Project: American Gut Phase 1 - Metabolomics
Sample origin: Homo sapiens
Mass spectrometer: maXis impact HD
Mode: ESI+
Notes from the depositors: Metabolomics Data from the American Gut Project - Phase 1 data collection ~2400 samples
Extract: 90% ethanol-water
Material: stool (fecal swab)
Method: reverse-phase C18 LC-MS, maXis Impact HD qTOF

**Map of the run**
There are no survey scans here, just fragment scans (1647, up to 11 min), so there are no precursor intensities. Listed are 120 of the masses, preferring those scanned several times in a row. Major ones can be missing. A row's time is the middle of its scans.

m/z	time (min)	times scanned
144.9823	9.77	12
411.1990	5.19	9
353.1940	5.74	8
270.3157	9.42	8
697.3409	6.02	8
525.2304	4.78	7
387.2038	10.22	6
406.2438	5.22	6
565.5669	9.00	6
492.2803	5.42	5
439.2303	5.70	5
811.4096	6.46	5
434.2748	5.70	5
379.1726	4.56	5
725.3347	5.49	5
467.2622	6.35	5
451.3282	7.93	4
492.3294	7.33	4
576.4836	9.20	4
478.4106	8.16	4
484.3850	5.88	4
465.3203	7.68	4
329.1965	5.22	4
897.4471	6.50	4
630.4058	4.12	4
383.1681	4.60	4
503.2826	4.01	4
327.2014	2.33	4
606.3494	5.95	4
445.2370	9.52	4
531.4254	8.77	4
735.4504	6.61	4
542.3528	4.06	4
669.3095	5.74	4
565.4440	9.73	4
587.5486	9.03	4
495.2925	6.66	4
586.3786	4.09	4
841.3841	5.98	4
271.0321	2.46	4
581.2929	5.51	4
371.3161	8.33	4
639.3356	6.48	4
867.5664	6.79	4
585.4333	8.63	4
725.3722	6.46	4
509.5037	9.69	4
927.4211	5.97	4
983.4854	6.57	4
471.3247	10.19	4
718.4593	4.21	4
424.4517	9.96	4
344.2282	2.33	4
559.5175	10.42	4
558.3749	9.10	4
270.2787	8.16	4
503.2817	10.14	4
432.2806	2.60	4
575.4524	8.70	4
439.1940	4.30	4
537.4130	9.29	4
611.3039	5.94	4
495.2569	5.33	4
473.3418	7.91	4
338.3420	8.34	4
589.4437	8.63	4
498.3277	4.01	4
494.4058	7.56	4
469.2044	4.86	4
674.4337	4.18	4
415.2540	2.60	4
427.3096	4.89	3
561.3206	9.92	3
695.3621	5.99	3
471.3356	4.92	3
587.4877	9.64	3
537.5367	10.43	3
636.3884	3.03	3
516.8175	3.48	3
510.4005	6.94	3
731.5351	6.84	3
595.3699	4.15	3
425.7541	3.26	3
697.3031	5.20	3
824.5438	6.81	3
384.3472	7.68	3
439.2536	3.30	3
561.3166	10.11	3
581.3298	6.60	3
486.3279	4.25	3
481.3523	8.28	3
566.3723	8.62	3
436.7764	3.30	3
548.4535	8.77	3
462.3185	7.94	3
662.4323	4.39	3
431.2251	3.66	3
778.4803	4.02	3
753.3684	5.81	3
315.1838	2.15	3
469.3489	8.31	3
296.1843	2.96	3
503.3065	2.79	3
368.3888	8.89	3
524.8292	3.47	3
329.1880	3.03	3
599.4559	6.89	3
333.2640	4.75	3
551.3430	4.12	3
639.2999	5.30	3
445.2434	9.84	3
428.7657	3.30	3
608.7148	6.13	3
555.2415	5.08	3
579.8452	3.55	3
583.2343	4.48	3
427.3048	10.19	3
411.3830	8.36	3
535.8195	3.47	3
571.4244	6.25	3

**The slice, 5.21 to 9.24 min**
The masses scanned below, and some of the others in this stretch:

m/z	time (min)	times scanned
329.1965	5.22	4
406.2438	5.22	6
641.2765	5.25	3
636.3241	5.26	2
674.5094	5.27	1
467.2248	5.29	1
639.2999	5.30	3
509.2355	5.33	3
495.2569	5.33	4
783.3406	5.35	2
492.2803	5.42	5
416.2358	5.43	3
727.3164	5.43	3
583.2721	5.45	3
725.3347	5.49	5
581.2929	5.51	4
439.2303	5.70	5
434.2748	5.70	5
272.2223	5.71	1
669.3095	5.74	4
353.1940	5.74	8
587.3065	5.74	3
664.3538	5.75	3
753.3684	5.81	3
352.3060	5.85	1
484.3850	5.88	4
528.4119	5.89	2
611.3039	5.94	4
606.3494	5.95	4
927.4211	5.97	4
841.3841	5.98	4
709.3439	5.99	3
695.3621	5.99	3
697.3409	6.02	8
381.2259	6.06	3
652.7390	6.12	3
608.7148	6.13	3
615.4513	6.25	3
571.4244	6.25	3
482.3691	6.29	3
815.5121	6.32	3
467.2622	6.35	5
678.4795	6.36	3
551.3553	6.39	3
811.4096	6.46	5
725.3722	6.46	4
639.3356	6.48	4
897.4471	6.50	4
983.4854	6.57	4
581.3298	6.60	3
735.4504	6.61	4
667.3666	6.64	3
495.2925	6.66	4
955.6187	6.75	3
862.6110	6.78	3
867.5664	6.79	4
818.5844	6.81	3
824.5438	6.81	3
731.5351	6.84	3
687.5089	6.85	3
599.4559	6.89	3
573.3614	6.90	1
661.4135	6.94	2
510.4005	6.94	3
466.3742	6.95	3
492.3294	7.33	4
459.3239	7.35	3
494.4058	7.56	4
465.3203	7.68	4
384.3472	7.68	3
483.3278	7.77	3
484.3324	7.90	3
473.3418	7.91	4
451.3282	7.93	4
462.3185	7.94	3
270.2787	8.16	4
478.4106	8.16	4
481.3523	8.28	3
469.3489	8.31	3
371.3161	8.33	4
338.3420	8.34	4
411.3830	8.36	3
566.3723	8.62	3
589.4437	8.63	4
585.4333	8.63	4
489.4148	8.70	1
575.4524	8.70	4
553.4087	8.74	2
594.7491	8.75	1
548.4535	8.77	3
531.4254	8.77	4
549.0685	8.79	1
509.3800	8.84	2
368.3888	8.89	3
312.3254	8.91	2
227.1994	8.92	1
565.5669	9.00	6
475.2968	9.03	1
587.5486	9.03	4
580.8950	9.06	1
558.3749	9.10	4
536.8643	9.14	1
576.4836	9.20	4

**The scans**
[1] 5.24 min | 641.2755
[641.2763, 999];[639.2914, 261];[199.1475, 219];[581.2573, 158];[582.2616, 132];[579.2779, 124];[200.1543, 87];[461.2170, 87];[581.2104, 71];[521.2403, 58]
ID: Tentative composition C29H46NaO14+. A better scan would help confirm this.
Peak formulas, by exact mass:
  199.1475 = C15H19+
  521.2403 = C27H37O10+
  579.2779 = C28H44NaO11+ (loss of CH2O3)
  582.2616 = C27H43NaO12+•
  641.2763 = precursor

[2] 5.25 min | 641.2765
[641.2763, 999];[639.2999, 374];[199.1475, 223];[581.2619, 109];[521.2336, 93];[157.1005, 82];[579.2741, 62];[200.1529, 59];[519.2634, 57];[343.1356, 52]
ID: Tentative composition C29H46NaO14+. A better scan would help confirm this.
Peak formulas, by exact mass:
  157.1005 = C12H13+
  199.1475 = C15H19+
  343.1356 = C14H24NaO8+
  519.2634 = C21H43O14+
  521.2336 = C25H38NaO10+
  579.2741 = C28H44NaO11+ (loss of CH2O3)
  641.2763 = precursor

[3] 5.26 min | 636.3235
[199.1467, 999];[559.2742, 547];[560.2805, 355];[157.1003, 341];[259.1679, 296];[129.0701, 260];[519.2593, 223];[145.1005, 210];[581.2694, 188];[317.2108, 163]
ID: Tentative composition C29H50NO14+. This ion alone may not settle the call.
Peak formulas, by exact mass:
  129.0701 = C10H9+
  145.1005 = C11H13+
  157.1003 = C12H13+
  199.1467 = C15H19+
  259.1679 = C17H23O2+
  317.2108 = C20H29O3+
  519.2593 = C28H39O9+
  559.2742 = C27H43O12+ (loss of C2H7NO2)
  560.2805 = C27H44O12+•
  581.2694 = C25H43NO14+•

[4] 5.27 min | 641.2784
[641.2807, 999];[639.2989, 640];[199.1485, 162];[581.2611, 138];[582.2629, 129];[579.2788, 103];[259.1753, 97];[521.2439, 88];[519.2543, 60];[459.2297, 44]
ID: Tentative composition C29H46NaO14+. A better scan would help confirm this.

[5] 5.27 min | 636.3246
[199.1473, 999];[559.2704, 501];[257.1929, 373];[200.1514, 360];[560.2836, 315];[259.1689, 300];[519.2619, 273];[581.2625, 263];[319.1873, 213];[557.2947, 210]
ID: Tentative composition C29H50NO14+. This ion alone may not settle the call.
Peak formulas, by exact mass:
  199.1473 = C15H19+
  259.1689 = C17H23O2+
  519.2619 = C21H43O14+
  557.2947 = C28H45O11+ (loss of CH5NO3)
  559.2704 = C27H43O12+ (loss of C2H7NO2)
  560.2836 = C27H44O12+•

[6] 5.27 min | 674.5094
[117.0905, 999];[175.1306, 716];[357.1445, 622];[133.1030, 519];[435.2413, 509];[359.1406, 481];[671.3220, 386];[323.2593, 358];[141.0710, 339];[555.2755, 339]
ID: Tentative composition C33H72NO12+. A better scan would help confirm this. Much of the strong signal is not assigned to this ion.

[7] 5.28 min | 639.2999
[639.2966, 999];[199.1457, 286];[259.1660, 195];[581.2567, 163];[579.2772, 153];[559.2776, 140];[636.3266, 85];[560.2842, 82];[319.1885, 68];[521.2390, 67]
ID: Tentative composition C30H48NaO13+. A better scan would help confirm this.
Peak formulas, by exact mass:
  259.1660 = C15H24NaO2+
  521.2390 = C27H37O10+
  560.2842 = C27H44O12+•
  579.2772 = C28H44NaO11+ (loss of C2H4O2)
  639.2966 = precursor

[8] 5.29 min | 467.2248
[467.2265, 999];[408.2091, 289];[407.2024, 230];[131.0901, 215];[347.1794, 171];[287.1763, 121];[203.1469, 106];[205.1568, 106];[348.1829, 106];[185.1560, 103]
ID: Tentative composition C22H36NaO9+.

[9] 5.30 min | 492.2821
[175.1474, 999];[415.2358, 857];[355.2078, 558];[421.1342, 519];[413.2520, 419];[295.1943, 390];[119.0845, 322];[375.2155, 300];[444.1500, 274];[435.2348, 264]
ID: Ion formula C23H42NO10+; adduct and structure open. A better scan would help confirm this.

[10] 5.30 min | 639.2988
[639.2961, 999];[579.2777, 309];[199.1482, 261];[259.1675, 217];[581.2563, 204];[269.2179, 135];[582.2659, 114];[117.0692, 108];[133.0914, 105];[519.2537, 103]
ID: Tentative composition C30H48NaO13+. A better scan would help confirm this.
Peak formulas, by exact mass:
  117.0692 = C9H9+
  199.1482 = C15H19+
  519.2537 = C26H40NaO9+
  639.2961 = precursor

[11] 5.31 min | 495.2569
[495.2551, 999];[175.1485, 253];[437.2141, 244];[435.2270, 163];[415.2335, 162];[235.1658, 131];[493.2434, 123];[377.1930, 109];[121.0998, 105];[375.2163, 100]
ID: Tentative composition C24H40NaO9+. A better scan would help confirm this.
Peak formulas, by exact mass:
  175.1485 = C13H19+
  235.1658 = C13H24NaO2+
  375.2163 = C22H31O5+
  415.2335 = C21H35O8+ (loss of C3H5NaO)
  495.2551 = precursor

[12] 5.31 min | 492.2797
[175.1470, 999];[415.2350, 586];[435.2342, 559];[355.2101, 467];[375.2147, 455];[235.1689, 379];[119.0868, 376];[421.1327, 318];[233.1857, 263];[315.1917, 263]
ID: Ion formula C23H42NO10+; adduct and structure open. A better scan would help confirm this.

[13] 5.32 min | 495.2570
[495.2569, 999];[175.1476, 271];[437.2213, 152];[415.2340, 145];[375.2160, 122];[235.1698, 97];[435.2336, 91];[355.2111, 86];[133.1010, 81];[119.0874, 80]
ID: Tentative composition C24H40NaO9+. A better scan would help confirm this.
Peak formulas, by exact mass:
  175.1476 = C13H19+
  235.1698 = C15H23O2+
  355.2111 = C19H31O6+
  375.2160 = C22H31O5+
  415.2340 = C21H35O8+ (loss of C3H5NaO)
  435.2336 = C22H36NaO7+ (loss of C2H4O2)
  495.2569 = precursor

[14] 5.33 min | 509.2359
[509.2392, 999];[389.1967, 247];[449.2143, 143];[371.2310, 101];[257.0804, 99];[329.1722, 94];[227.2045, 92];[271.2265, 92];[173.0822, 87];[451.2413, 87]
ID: Mass differences fit C2H4O2 to 449.2143, C6H12O6 to 329.1722.

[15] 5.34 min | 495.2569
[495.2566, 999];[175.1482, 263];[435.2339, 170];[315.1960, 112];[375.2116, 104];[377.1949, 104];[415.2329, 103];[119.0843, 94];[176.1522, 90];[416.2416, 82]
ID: Tentative composition C24H40NaO9+.
Peak formulas, by exact mass:
  119.0843 = C9H11+
  175.1482 = C13H19+
  375.2116 = C20H32NaO5+
  415.2329 = C21H35O8+ (loss of C3H5NaO)
  416.2416 = C21H36O8+•
  435.2339 = C22H36NaO7+ (loss of C2H4O2)
  495.2566 = precursor

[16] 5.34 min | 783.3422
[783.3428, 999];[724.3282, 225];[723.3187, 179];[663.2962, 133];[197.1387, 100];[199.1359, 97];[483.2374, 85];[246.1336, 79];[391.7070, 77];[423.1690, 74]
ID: Tentative composition C36H56NaO17+. A better scan would help confirm this.
Peak formulas, by exact mass:
  723.3187 = C34H52NaO15+ (loss of C2H4O2)
  783.3428 = precursor

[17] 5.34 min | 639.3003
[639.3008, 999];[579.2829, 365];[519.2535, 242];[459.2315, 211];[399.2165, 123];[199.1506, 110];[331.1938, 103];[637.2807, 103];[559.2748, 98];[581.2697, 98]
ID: Tentative composition C30H48NaO13+. A better scan would help confirm this.

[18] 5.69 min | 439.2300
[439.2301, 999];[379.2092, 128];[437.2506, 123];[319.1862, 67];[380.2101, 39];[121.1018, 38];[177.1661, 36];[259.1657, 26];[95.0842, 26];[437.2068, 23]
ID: Ion C21H36NaO8+, likely [M+Na]+ of C21H36O8; structure open.
Peak formulas, by exact mass:
  121.1018 = C9H13+
  259.1657 = C15H24NaO2+
  319.1862 = C17H28NaO4+
  379.2092 = C19H32NaO6+ (loss of C2H4O2)
  439.2301 = precursor

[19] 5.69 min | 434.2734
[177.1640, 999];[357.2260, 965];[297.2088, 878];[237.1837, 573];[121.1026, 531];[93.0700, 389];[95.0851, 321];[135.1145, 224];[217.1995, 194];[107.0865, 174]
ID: Comes out with scan 18, and the two masses fit one molecule, C21H36O8, as [M+Na]+ there and [M+NH4]+ here. The ion is then C21H40NO8+.
Peak formulas, by exact mass:
  93.0700 = C7H9+
  95.0851 = C7H11+
  177.1640 = C13H21+
  237.1837 = C15H25O2+
  297.2088 = C20H27NO+•
  357.2260 = C19H33O6+ (loss of C2H7NO2)

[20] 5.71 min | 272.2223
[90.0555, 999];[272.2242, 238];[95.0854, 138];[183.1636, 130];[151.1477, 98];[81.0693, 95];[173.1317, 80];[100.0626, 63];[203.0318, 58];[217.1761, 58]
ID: Ion C15H30NO3+, likely [M+H]+ of C15H29NO3; structure open.
Peak formulas, by exact mass:
  81.0693 = C6H9+
  90.0555 = C3H8NO2+
  95.0854 = C7H11+
  151.1477 = C11H19+
  173.1317 = C13H17+
  272.2242 = precursor

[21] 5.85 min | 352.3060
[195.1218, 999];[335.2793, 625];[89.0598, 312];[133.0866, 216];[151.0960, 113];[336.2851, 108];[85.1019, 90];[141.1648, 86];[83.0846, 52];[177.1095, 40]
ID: Ion C18H42NO5+, likely [M+NH4]+ of C18H38O5; structure open.
Peak formulas, by exact mass:
  83.0846 = C6H11+
  85.1019 = C6H13+
  151.0960 = C6H15O4+
  195.1218 = C8H19O5+
  335.2793 = C18H39O5+ (loss of NH3)
Chance of each structure for C18H38O5 [M+NH4]+:
  37% 2-[2-[2-(2-decoxyethoxy)ethoxy]ethoxy]ethanol, CCCCCCCCCCOCCOCCOCCOCCO
  5% 2-[2-[2-[2-(8-methylnonoxy)ethoxy]ethoxy]ethoxy]ethanol, CC(C)CCCCCCCOCCOCCOCCOCCO
  58% something else

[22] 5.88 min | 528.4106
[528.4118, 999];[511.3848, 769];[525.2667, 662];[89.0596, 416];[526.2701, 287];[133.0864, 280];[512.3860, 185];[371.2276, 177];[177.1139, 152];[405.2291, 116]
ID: Ion C26H58NO9+, likely [M+NH4]+ of C26H54O9; structure open.
Peak formulas, by exact mass:
  89.0596 = C4H9O2+
  371.2276 = C16H35O9+
  511.3848 = C26H55O9+ (loss of NH3)
  528.4118 = precursor
Chance of each structure for C26H54O9 [M+NH4]+:
  45% CCCCCCCCCCOCCOCCOCCOCCOCCOCCOCCOCCO
  5% CC(C)CCCCCCCOCCOCCOCCOCCOCCOCCOCCOCCO
  4% CCCCCC(CCC)COCCOCCOCCOCCOCCOCCOCCOCCO
  46% something else

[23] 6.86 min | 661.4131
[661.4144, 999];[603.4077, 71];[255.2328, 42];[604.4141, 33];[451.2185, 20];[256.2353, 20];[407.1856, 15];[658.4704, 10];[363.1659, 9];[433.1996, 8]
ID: Ion C32H62NaO12+, likely [M+Na]+ of C32H62O12; structure open. Class: Carboxylic acids and derivatives.
Peak formulas, by exact mass:
  255.2328 = C16H31O2+
  363.1659 = C16H27O9+
  407.1856 = C16H32NaO10+
  451.2185 = C20H35O11+
  661.4144 = precursor
Chance of each structure for C32H62O12 [M+Na]+:
  23% CCCCCCCCCCCCCC(=O)OCCOCCOCCOCCOCCOCCOCCOCCOCC(=O)O (in silico)
  77% something else

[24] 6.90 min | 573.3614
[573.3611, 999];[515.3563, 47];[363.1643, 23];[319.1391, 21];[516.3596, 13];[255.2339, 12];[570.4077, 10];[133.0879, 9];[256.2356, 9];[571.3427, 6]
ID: Ion C28H54NaO10+, likely [M+Na]+ of C28H54O10; structure open.
Peak formulas, by exact mass:
  319.1391 = C14H23O8+
  363.1643 = C16H27O9+
  573.3611 = precursor
Chance of each structure for C28H54O10 [M+Na]+:
  22% CCCCCCCCCCCCCC(=O)OCCOCCOCCOCCOCCOCCOCC(=O)O (in silico)
  78% something else

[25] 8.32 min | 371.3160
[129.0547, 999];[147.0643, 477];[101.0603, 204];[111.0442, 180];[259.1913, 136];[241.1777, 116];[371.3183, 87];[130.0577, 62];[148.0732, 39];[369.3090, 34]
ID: [M+H]+ of C22H42O4. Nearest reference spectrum Di(2-ethylhexyl) adipate, C(CCC(=O)OCC(CC)CCCC)CC(=O)OCC(CC)CCCC; the fit is partial, so an isomer is as likely.
Peak formulas, by exact mass:
  101.0603 = C5H9O2+
  111.0442 = C6H7O2+
  129.0547 = C6H9O3+
  147.0643 = C6H11O4+
  259.1913 = C14H27O4+
  371.3183 = precursor

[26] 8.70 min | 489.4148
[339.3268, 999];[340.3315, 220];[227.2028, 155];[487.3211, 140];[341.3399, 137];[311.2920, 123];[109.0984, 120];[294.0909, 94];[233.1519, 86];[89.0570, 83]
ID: Tentative composition C28H57O6+. A better scan would help confirm this.
Peak formulas, by exact mass:
  233.1519 = C15H21O2+
  311.2920 = C20H39O2+
  339.3268 = C22H43O2+
  341.3399 = C22H45O2+

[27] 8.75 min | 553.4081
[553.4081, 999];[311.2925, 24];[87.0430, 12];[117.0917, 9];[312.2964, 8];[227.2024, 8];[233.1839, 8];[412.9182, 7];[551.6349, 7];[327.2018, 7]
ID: Tentative composition C30H58NaO7+. A better scan would help confirm this.

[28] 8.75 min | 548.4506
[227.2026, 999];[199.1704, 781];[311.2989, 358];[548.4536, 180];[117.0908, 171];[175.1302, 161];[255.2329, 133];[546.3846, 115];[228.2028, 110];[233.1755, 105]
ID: Ion formula C30H62NO7+; adduct and structure open. A better scan would help confirm this.

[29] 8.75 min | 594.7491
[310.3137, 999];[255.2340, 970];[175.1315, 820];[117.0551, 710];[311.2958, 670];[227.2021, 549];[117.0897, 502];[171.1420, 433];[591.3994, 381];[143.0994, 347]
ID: Low-mass fragments fit 117.0551 C5H9O3+.

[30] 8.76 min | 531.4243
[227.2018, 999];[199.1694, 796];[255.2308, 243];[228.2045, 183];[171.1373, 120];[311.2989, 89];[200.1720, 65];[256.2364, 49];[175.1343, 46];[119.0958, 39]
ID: Tentative composition C30H59O7+. A better scan would help confirm this.

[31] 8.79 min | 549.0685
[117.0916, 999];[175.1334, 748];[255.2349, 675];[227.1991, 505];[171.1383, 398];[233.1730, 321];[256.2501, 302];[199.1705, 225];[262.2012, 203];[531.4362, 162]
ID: Low-mass fragments fit 171.1383 C10H19O2+, 117.0916 C6H13O2+.

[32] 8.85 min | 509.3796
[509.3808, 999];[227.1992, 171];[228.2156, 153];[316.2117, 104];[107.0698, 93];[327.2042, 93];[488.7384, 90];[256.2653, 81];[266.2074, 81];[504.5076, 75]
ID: Tentative composition C28H54NaO6+. This ion alone may not settle the call.

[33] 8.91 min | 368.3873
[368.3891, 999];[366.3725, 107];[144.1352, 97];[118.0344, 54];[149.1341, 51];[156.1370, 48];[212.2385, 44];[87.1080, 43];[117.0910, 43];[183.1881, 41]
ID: Tentative composition C24H50NO+.

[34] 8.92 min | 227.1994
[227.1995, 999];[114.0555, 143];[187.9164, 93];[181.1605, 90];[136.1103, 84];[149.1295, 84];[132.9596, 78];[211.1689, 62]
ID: Tentative composition C14H27O2+. A better scan would help confirm this.

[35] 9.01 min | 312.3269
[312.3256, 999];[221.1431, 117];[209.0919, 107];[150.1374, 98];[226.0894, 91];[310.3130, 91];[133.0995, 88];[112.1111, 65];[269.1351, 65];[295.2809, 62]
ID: Tentative composition C20H42NO+. A better scan would help confirm this.

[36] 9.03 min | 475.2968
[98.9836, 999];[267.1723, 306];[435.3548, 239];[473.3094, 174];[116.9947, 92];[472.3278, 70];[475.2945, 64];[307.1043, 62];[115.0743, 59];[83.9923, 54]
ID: Tentative composition C28H44O4P+. A better scan would help confirm this.
Peak formulas, by exact mass:
  98.9836 = H4O4P+
  475.2945 = precursor

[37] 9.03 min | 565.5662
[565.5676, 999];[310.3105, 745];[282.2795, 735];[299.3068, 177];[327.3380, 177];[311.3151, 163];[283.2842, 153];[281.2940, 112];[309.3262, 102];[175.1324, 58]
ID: [M+H]+ of C36H72N2O2; probably N-[2-(hexadecanoylamino)ethyl]octadecanamide, CCCCCCCCCCCCCCCCCC(=O)NCCNC(=O)CCCCCCCCCCCCCCC or a near isomer.
Peak formulas, by exact mass:
  281.2940 = C18H37N2+
  282.2795 = C18H36NO+
  299.3068 = C18H39N2O+
  309.3262 = C20H41N2+
  310.3105 = C20H40NO+
  327.3380 = C20H43N2O+
  565.5676 = precursor

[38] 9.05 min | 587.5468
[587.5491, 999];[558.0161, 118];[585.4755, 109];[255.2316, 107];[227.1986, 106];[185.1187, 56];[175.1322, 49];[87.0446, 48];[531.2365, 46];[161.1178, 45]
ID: Comes out with scan 37, and together they fit one molecule, C36H72N2O2, as [M+H]+ there and [M+Na]+ here. That would make the ion C36H72N2NaO2+.

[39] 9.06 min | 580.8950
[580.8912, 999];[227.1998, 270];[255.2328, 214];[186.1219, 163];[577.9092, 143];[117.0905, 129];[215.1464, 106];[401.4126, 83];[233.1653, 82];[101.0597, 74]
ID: Low-mass fragments fit 101.0597 C5H9O2+.

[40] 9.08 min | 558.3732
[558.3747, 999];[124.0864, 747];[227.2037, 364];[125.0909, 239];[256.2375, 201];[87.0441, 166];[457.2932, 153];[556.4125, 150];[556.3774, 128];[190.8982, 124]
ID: Low-mass fragments fit 124.0864 C6H10N3+, 87.0441 C4H7O2+.

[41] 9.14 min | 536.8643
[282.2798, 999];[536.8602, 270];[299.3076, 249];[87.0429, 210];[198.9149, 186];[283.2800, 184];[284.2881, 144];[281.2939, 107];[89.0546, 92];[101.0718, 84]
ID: Low-mass fragments fit 87.0429 C4H7O2+.

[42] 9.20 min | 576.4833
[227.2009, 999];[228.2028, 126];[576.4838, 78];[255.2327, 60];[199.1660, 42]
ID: Ion formula C32H66NO7+; adduct and structure open. This ion alone may not settle the call.
Peak formulas, by exact mass:
  227.2009 = C14H27O2+
  255.2327 = C16H31O2+
  576.4838 = precursor

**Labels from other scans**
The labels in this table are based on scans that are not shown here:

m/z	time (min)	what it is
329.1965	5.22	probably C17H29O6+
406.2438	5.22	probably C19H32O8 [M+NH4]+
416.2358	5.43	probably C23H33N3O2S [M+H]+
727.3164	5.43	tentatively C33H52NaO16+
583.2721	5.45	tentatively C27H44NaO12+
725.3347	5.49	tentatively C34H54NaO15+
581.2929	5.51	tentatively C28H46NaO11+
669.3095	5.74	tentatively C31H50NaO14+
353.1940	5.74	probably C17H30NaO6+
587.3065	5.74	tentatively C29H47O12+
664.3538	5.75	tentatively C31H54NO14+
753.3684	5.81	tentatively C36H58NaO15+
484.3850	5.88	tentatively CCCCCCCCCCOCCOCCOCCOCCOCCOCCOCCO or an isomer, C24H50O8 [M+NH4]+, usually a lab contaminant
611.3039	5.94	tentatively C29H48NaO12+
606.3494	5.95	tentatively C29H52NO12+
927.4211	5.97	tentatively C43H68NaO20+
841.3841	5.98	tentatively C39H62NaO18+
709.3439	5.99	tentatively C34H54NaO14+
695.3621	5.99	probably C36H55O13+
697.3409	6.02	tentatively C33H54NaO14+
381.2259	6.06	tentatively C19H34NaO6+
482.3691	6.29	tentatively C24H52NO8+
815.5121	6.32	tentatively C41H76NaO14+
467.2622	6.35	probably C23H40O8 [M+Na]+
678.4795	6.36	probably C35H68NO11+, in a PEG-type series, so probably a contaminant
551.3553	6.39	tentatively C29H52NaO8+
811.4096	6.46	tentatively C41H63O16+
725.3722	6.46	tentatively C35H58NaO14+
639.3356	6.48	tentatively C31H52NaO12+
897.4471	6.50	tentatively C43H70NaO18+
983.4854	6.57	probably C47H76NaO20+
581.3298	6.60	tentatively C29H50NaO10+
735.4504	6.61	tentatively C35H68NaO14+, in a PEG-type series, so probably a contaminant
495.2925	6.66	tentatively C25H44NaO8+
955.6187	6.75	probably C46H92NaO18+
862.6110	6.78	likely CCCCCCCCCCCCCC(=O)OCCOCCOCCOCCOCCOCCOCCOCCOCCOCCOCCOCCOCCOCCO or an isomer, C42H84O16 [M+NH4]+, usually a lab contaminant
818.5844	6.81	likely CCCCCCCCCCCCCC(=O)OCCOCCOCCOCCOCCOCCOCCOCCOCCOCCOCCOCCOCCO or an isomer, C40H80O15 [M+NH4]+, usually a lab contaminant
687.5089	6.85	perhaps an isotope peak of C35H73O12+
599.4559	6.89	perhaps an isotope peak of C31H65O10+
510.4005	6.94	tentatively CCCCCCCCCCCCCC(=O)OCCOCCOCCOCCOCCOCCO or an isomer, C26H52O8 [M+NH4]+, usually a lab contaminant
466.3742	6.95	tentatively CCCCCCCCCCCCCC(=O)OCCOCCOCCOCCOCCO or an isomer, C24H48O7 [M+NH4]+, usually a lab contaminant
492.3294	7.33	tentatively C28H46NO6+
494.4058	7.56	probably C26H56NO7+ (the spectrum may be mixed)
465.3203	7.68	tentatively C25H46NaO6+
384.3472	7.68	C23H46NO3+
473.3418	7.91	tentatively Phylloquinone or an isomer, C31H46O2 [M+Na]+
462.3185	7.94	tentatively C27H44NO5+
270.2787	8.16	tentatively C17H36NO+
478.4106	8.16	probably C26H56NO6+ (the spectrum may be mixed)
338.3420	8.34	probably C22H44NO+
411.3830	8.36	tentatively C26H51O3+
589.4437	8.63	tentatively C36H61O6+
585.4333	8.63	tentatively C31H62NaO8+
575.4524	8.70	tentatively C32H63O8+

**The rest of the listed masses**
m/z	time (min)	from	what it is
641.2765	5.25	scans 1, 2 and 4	tentatively C29H46NaO14+
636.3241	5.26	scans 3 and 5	tentatively C29H50NO14+
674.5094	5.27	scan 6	tentatively C33H72NO12+ (the spectrum may be mixed)
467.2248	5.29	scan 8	tentatively C22H36NaO9+
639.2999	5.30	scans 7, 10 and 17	tentatively C30H48NaO13+
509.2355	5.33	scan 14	no label
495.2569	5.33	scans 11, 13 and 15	tentatively C24H40NaO9+
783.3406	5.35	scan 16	tentatively C36H56NaO17+
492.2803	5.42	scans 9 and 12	probably C23H42NO10+
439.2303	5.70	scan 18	probably C21H36O8 [M+Na]+
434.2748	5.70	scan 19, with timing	probably [M+NH4]+ of the molecule that gives 439.2303 (C21H36O8)
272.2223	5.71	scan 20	probably C15H29NO3 [M+H]+
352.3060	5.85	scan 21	probably C18H38O5 [M+NH4]+, in a PEG-type series, so probably a contaminant
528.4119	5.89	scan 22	probably C26H54O9 [M+NH4]+, in a PEG-type series, so probably a contaminant
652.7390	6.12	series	likely a PEG-type polymer or detergent, one of a series 44.026 Da apart in neutral mass
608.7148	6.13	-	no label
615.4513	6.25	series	likely a PEG-type polymer or detergent, one of a series 44.026 Da apart in neutral mass
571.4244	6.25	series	likely a PEG-type polymer or detergent, one of a series 44.026 Da apart in neutral mass
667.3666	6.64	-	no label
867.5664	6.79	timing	probably [M+Na]+ of the molecule that gives 862.6110 (C42H84O16), usually a lab contaminant
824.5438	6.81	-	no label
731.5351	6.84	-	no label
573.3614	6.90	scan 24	probably C28H54O10 [M+Na]+, in a PEG-type series, so probably a contaminant
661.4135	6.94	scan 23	probably C32H62O12 [M+Na]+, in a PEG-type series, so probably a contaminant
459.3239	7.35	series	likely a PEG-type polymer or detergent, one of a series 44.026 Da apart in neutral mass
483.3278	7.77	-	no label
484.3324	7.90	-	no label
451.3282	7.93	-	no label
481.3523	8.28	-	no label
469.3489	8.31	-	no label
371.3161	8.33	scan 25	tentatively Di(2-ethylhexyl) adipate or an isomer, C22H42O4 [M+H]+, usually a lab contaminant
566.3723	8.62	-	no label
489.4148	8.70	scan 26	tentatively C28H57O6+
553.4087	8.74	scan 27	tentatively C30H58NaO7+
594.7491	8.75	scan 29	no label
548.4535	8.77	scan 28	probably C30H62NO7+
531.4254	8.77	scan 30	tentatively C30H59O7+
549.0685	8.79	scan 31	no label
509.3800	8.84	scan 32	tentatively C28H54NaO6+
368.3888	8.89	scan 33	tentatively C24H50NO+
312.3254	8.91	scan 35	tentatively C20H42NO+
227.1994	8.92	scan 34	tentatively C14H27O2+
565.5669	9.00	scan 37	likely N-[2-(hexadecanoylamino)ethyl]octadecanamide or an isomer, C36H72N2O2 [M+H]+, usually a lab contaminant
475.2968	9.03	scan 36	tentatively C28H44O4P+
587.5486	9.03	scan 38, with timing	probably [M+Na]+ of the molecule that gives 565.5669 (likely N-[2-(hexadecanoylamino)ethyl]octadecanamide or an isomer), usually a lab contaminant
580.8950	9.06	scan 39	no label
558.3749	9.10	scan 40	no label
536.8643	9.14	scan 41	no label
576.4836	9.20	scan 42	probably C32H66NO7+

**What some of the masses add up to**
- At 5.70 min, 2 masses probably come from one molecule, C21H36O8: 439.2303 [M+Na]+ and 434.2748 [M+NH4]+.
- At 6.78 min, 2 masses probably come from one molecule, likely CCCCCCCCCCCCCC(=O)OCCOCCOCCOCCOCCOCCOCCOCCOCCOCCOCCOCCOCCOCCO or an isomer (C42H84O16), usually a lab contaminant: 862.6110 [M+NH4]+ and 867.5664 [M+Na]+.
- At 9.00 min, 2 masses probably come from one molecule, likely N-[2-(hexadecanoylamino)ethyl]octadecanamide or an isomer (C36H72N2O2), usually a lab contaminant: 565.5669 [M+H]+ and 587.5486 [M+Na]+.